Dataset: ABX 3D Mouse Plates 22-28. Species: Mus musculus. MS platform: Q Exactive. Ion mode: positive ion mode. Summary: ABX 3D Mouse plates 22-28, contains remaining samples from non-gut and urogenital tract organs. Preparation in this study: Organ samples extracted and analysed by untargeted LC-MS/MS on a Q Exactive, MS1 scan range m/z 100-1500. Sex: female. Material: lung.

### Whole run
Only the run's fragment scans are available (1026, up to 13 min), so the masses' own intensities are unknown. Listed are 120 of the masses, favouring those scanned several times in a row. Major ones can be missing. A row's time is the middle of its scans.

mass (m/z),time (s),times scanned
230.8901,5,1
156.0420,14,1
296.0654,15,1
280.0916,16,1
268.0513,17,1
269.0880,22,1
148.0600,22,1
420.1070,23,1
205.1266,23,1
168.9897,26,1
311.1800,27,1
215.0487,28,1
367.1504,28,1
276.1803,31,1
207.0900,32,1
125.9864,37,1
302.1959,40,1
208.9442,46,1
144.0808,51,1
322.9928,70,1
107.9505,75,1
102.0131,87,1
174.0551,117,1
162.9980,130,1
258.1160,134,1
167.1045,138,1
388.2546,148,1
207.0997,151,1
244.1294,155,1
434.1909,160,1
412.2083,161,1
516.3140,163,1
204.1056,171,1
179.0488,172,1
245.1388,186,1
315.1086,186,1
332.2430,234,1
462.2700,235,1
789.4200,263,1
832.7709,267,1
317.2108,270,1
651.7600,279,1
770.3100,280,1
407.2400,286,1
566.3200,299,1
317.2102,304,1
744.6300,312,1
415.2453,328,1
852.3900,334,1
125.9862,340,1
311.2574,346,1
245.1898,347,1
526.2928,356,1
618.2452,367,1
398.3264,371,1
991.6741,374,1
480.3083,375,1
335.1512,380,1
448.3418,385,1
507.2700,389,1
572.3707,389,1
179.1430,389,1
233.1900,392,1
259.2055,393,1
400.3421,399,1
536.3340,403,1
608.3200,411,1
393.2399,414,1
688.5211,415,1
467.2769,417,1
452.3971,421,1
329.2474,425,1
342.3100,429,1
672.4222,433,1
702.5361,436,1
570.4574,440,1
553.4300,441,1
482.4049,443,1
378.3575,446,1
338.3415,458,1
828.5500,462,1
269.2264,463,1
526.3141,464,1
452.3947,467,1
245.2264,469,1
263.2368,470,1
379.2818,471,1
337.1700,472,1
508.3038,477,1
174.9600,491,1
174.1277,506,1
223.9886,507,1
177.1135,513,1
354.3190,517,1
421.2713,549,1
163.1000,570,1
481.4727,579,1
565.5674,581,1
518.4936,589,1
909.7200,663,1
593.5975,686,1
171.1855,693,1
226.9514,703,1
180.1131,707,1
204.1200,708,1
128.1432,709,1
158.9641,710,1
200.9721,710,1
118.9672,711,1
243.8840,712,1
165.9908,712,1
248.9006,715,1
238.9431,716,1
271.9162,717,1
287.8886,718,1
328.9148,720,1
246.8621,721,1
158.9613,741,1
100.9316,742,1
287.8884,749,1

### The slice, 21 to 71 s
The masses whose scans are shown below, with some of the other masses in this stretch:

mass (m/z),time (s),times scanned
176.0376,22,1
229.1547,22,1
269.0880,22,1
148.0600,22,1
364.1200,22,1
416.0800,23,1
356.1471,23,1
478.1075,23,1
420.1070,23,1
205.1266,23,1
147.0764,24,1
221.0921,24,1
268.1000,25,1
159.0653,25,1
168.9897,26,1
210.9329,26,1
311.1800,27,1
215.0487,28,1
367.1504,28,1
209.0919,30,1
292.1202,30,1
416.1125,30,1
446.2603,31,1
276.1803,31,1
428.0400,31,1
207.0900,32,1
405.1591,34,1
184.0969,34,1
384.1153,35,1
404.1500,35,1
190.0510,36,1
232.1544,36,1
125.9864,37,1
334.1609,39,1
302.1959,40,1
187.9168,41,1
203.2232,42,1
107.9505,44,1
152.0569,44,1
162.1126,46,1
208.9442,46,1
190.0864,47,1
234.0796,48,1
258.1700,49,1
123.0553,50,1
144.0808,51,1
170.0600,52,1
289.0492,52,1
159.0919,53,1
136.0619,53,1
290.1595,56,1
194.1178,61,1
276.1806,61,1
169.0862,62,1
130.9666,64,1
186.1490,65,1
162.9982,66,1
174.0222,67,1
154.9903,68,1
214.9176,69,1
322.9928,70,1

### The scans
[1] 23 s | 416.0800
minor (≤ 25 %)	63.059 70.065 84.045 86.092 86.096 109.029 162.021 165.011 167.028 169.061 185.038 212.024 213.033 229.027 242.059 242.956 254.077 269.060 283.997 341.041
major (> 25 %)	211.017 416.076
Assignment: Small ions: 169.061 C7H9N2O3+, 109.029 C6H5O2+, 86.096 C5H12N+, 84.045 C4H6NO+, 70.065 C4H8N+. No formula scored well. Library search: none.

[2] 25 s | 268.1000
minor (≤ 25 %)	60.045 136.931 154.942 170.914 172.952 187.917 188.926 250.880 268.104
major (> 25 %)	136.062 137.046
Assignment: No formula scored well. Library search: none.

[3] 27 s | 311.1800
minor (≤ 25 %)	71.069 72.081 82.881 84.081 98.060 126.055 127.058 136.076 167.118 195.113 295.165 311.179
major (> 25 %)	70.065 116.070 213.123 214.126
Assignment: Tentatively Pro-Pro-Pro, O=C(O)C1CCCN1C(=O)C1CCCN1C(=O)C1CCCN1 or a related isomer (C15H23N3O4, [M+H]+). The selected precursor is its M+1 isotope peak.

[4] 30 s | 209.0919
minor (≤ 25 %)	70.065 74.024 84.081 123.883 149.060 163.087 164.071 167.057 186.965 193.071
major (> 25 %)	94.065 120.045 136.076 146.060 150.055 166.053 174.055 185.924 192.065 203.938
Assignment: Best structure, with high confidence: Kynurenine, Nc1ccccc1C(=O)CC(N)C(=O)O (C10H12N2O3, [M+H]+). Class: Organooxygen compounds.
Chance of each structure for C10H12N2O3 [M+H]+:
  Kynurenine, Nc1ccccc1C(=O)CC(N)C(=O)O (0.95)
  something else (0.05)

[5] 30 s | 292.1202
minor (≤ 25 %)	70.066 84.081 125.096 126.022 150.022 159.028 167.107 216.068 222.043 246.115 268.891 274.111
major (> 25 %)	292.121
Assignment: Neutral losses: H2O to 274.111, CH2O2 to 246.115. Small ions: 167.107 C10H15O2+, 125.096 C8H13O+, 84.081 C5H10N+, 70.066 C4H8N+. No formula scored well. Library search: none.

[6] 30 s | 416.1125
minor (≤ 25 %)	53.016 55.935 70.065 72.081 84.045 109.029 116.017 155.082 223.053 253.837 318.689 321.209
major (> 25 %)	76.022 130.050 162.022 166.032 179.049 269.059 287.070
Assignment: C16H22N3O8S+; most likely C16H21N3O8S as [M+H]+. No structure assigned. Class: Carboxylic acids and derivatives.

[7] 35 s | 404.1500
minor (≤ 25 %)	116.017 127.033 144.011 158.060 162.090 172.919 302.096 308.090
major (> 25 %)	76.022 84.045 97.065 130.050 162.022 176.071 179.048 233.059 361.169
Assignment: C16H26N3O7S+; most likely C16H25N3O7S as [M+H]+. No structure assigned. Class: Carboxylic acids and derivatives.

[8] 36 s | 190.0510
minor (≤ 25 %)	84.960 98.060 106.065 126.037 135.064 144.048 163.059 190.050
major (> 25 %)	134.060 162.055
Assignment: Neutral losses: CO to 162.055. No formula scored well. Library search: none.

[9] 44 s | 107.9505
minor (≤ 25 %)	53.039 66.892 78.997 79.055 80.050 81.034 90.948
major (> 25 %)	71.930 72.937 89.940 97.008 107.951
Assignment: Likely inorganic or metal-containing ion.

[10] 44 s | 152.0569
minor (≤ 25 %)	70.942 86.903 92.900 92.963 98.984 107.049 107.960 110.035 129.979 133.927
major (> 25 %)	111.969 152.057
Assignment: The ion is C5H6N5O+.

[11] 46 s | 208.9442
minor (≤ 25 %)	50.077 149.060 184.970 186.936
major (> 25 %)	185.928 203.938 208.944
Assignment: Likely inorganic or metal-containing ion.

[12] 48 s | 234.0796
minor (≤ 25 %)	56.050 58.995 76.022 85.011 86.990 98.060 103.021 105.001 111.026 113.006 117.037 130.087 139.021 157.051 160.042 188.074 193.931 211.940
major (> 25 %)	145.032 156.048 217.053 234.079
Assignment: Neutral losses: NH3 to 217.053. C9H16NO4S+; most likely C9H15NO4S as [M+H]+. No structure assigned. Class: Carboxylic acids and derivatives. This scan alone may not settle the call.
Chance of each structure for C9H15NO4S [M+H]+:
  COC(=O)CCCC1NC(C(=O)O)CS1 (in silico) (0.10)
  COC1COCCC12NC(C(=O)O)CS2 (0.06)
  COC(=O)CCC1(C)NC(C(=O)O)CS1 (in silico) (0.04)
  something else (0.80)

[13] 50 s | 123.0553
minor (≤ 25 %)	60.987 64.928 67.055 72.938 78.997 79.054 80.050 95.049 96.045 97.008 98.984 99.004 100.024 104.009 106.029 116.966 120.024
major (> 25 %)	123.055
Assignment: Neutral losses: NH3 to 106.029, HCN to 96.045, HNCO to 80.050. Likely Nicotinamide, NC(=O)c1cccnc1 (C6H6N2O, [M+H]+). Class: Pyridines and derivatives.
Chance of each structure for C6H6N2O [M+H]+:
  Nicotinamide, NC(=O)c1cccnc1 (0.87)
  something else (0.13)

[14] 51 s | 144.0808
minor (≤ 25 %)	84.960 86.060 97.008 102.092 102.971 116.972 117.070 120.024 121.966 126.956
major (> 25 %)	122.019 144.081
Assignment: Neutral losses: HCN to 117.070. Best ion formula, uncertain: C10H10N+. May be an in-source fragment.

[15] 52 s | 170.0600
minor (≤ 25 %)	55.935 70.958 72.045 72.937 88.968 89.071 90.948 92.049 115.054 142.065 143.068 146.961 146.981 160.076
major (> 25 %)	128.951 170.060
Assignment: Neutral losses: CO to 142.065. Tentatively Indoleacrylic acid, O=C(O)C=Cc1c[nH]c2ccccc12 (C11H9NO2, [M+H-H2O]+).

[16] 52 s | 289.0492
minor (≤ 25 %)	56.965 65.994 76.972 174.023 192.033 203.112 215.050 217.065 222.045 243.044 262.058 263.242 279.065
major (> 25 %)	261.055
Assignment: Neutral losses: CO to 261.055, CH2O2 to 243.044. No formula scored well. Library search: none.

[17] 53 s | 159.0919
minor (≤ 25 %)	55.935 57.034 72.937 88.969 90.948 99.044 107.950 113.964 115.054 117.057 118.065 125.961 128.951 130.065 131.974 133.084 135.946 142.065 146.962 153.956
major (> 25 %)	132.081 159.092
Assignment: The ion is C10H11N2+.

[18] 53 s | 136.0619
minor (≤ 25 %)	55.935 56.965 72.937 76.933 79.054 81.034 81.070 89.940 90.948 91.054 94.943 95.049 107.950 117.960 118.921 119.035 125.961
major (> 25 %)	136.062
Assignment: Likely inorganic or metal-containing ion.

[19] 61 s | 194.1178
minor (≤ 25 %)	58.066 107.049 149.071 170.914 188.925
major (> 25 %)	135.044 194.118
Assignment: Neutral losses: C3H9N to 135.044. Tentatively (4-carboxyphenyl)methyl-trimethylazanium, C[N+](C)(C)Cc1ccc(C(=O)O)cc1 or a related isomer (C11H16NO2, [M]+). Class: Benzene and substituted derivatives.
Chance of each structure for C11H16NO2 [M]+:
  (4-carboxyphenyl)methyl-trimethylazanium, C[N+](C)(C)Cc1ccc(C(=O)O)cc1 (0.39)
  (3-carboxyphenyl)methyl-trimethylazanium, C[N+](C)(C)Cc1cccc(C(=O)O)c1 (0.03)
  something else (0.58)

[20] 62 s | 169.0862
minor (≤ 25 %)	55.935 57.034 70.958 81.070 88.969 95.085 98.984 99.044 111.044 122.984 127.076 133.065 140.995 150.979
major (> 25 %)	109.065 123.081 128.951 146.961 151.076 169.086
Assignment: Neutral losses: H2O to 151.076, CH2O2 to 123.081, C2H4O2 to 109.065, C2H2O3 to 95.085. The ion is C9H13O3+.
Chance of each structure for C9H12O3 [M+H]+:
  3-methyl-2-(3-oxobutyl)-2H-furan-5-one, CC(=O)CCC1OC(=O)C=C1C (0.16)
  CC(=O)CCC1=C(C)COC1=O (in silico) (0.04)
  3,5-dimethyl-5-(2-oxopropyl)furan-2-one, CC(=O)CC1(C)C=C(C)C(=O)O1 (0.03)
  something else (0.77)

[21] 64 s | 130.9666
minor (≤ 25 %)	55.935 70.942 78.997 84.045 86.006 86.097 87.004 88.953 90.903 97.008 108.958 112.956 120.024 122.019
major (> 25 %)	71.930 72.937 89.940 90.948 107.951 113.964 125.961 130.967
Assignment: Probably not a sample metabolite as such: iron adduct ion, FeC2H5NO2+.

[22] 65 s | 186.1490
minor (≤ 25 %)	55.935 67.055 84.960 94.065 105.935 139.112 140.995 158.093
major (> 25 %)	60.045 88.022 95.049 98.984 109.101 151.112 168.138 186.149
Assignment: The ion is C10H20NO2+.

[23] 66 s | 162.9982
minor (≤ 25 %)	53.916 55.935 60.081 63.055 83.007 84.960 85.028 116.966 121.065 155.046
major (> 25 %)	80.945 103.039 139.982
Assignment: Likely inorganic or metal-containing ion.

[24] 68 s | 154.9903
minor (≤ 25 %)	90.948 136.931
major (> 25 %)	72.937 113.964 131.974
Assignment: Likely inorganic or metal-containing ion.

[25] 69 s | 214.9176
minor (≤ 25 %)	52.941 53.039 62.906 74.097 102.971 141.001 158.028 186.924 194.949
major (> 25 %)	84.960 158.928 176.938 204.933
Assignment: Likely inorganic or metal-containing ion.

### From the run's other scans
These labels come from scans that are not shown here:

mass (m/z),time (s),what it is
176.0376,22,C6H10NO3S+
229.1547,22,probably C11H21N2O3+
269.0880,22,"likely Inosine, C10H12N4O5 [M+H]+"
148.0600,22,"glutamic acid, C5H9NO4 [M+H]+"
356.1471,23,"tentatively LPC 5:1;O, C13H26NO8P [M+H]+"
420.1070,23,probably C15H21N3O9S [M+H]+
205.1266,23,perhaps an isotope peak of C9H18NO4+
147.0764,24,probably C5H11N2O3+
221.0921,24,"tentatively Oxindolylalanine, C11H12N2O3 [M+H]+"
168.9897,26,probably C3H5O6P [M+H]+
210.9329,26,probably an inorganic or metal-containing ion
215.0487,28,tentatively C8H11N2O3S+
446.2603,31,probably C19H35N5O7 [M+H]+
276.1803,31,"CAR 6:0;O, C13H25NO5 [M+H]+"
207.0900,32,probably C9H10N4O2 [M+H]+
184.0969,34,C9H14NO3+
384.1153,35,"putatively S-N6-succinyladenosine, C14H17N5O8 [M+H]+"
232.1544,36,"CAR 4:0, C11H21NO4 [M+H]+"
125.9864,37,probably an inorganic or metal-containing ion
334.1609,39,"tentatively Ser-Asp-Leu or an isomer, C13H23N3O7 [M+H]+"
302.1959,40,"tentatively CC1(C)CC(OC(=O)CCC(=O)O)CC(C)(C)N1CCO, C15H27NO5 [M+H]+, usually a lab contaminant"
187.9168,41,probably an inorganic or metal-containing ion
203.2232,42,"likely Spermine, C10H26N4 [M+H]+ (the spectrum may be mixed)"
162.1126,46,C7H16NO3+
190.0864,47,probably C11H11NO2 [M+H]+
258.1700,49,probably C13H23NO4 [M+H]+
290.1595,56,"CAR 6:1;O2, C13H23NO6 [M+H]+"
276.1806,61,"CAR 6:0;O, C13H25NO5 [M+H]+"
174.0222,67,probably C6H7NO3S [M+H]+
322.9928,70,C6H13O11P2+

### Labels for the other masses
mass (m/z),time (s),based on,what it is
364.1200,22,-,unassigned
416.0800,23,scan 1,unassigned
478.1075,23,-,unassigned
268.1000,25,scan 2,unassigned
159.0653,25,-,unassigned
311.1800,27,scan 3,perhaps an isotope peak of C15H24N3O4+
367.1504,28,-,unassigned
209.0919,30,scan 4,"Kynurenine, C10H12N2O3 [M+H]+"
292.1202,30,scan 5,unassigned
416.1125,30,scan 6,probably C16H21N3O8S [M+H]+
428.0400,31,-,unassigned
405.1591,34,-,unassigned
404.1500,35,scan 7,probably C16H25N3O7S [M+H]+
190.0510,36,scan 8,unassigned
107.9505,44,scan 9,probably an inorganic or metal-containing ion
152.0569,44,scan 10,probably C5H6N5O+
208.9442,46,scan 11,probably an inorganic or metal-containing ion
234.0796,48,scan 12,probably C9H15NO4S [M+H]+
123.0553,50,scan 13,"likely Nicotinamide, C6H6N2O [M+H]+"
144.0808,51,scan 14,tentatively C10H10N+
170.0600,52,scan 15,"tentatively Indoleacrylic acid, C11H9NO2 [M+H-H2O]+"
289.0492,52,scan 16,unassigned
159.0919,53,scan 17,C10H11N2+
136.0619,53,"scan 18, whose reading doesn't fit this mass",unassigned
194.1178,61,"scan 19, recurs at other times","tentatively (4-carboxyphenyl)methyl-trimethylazanium or an isomer, C11H16NO2 [M]+, usually a lab contaminant (perhaps background, or a peak's tail)"
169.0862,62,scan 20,C9H13O3+
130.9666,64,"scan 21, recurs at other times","probably an iron adduct ion (perhaps background, or a peak's tail)"
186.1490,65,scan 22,C10H20NO2+
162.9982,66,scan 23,probably an inorganic or metal-containing ion
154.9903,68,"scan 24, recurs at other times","probably an inorganic or metal-containing ion (perhaps background, or a peak's tail)"
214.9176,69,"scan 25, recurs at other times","probably an inorganic or metal-containing ion (perhaps background, or a peak's tail)"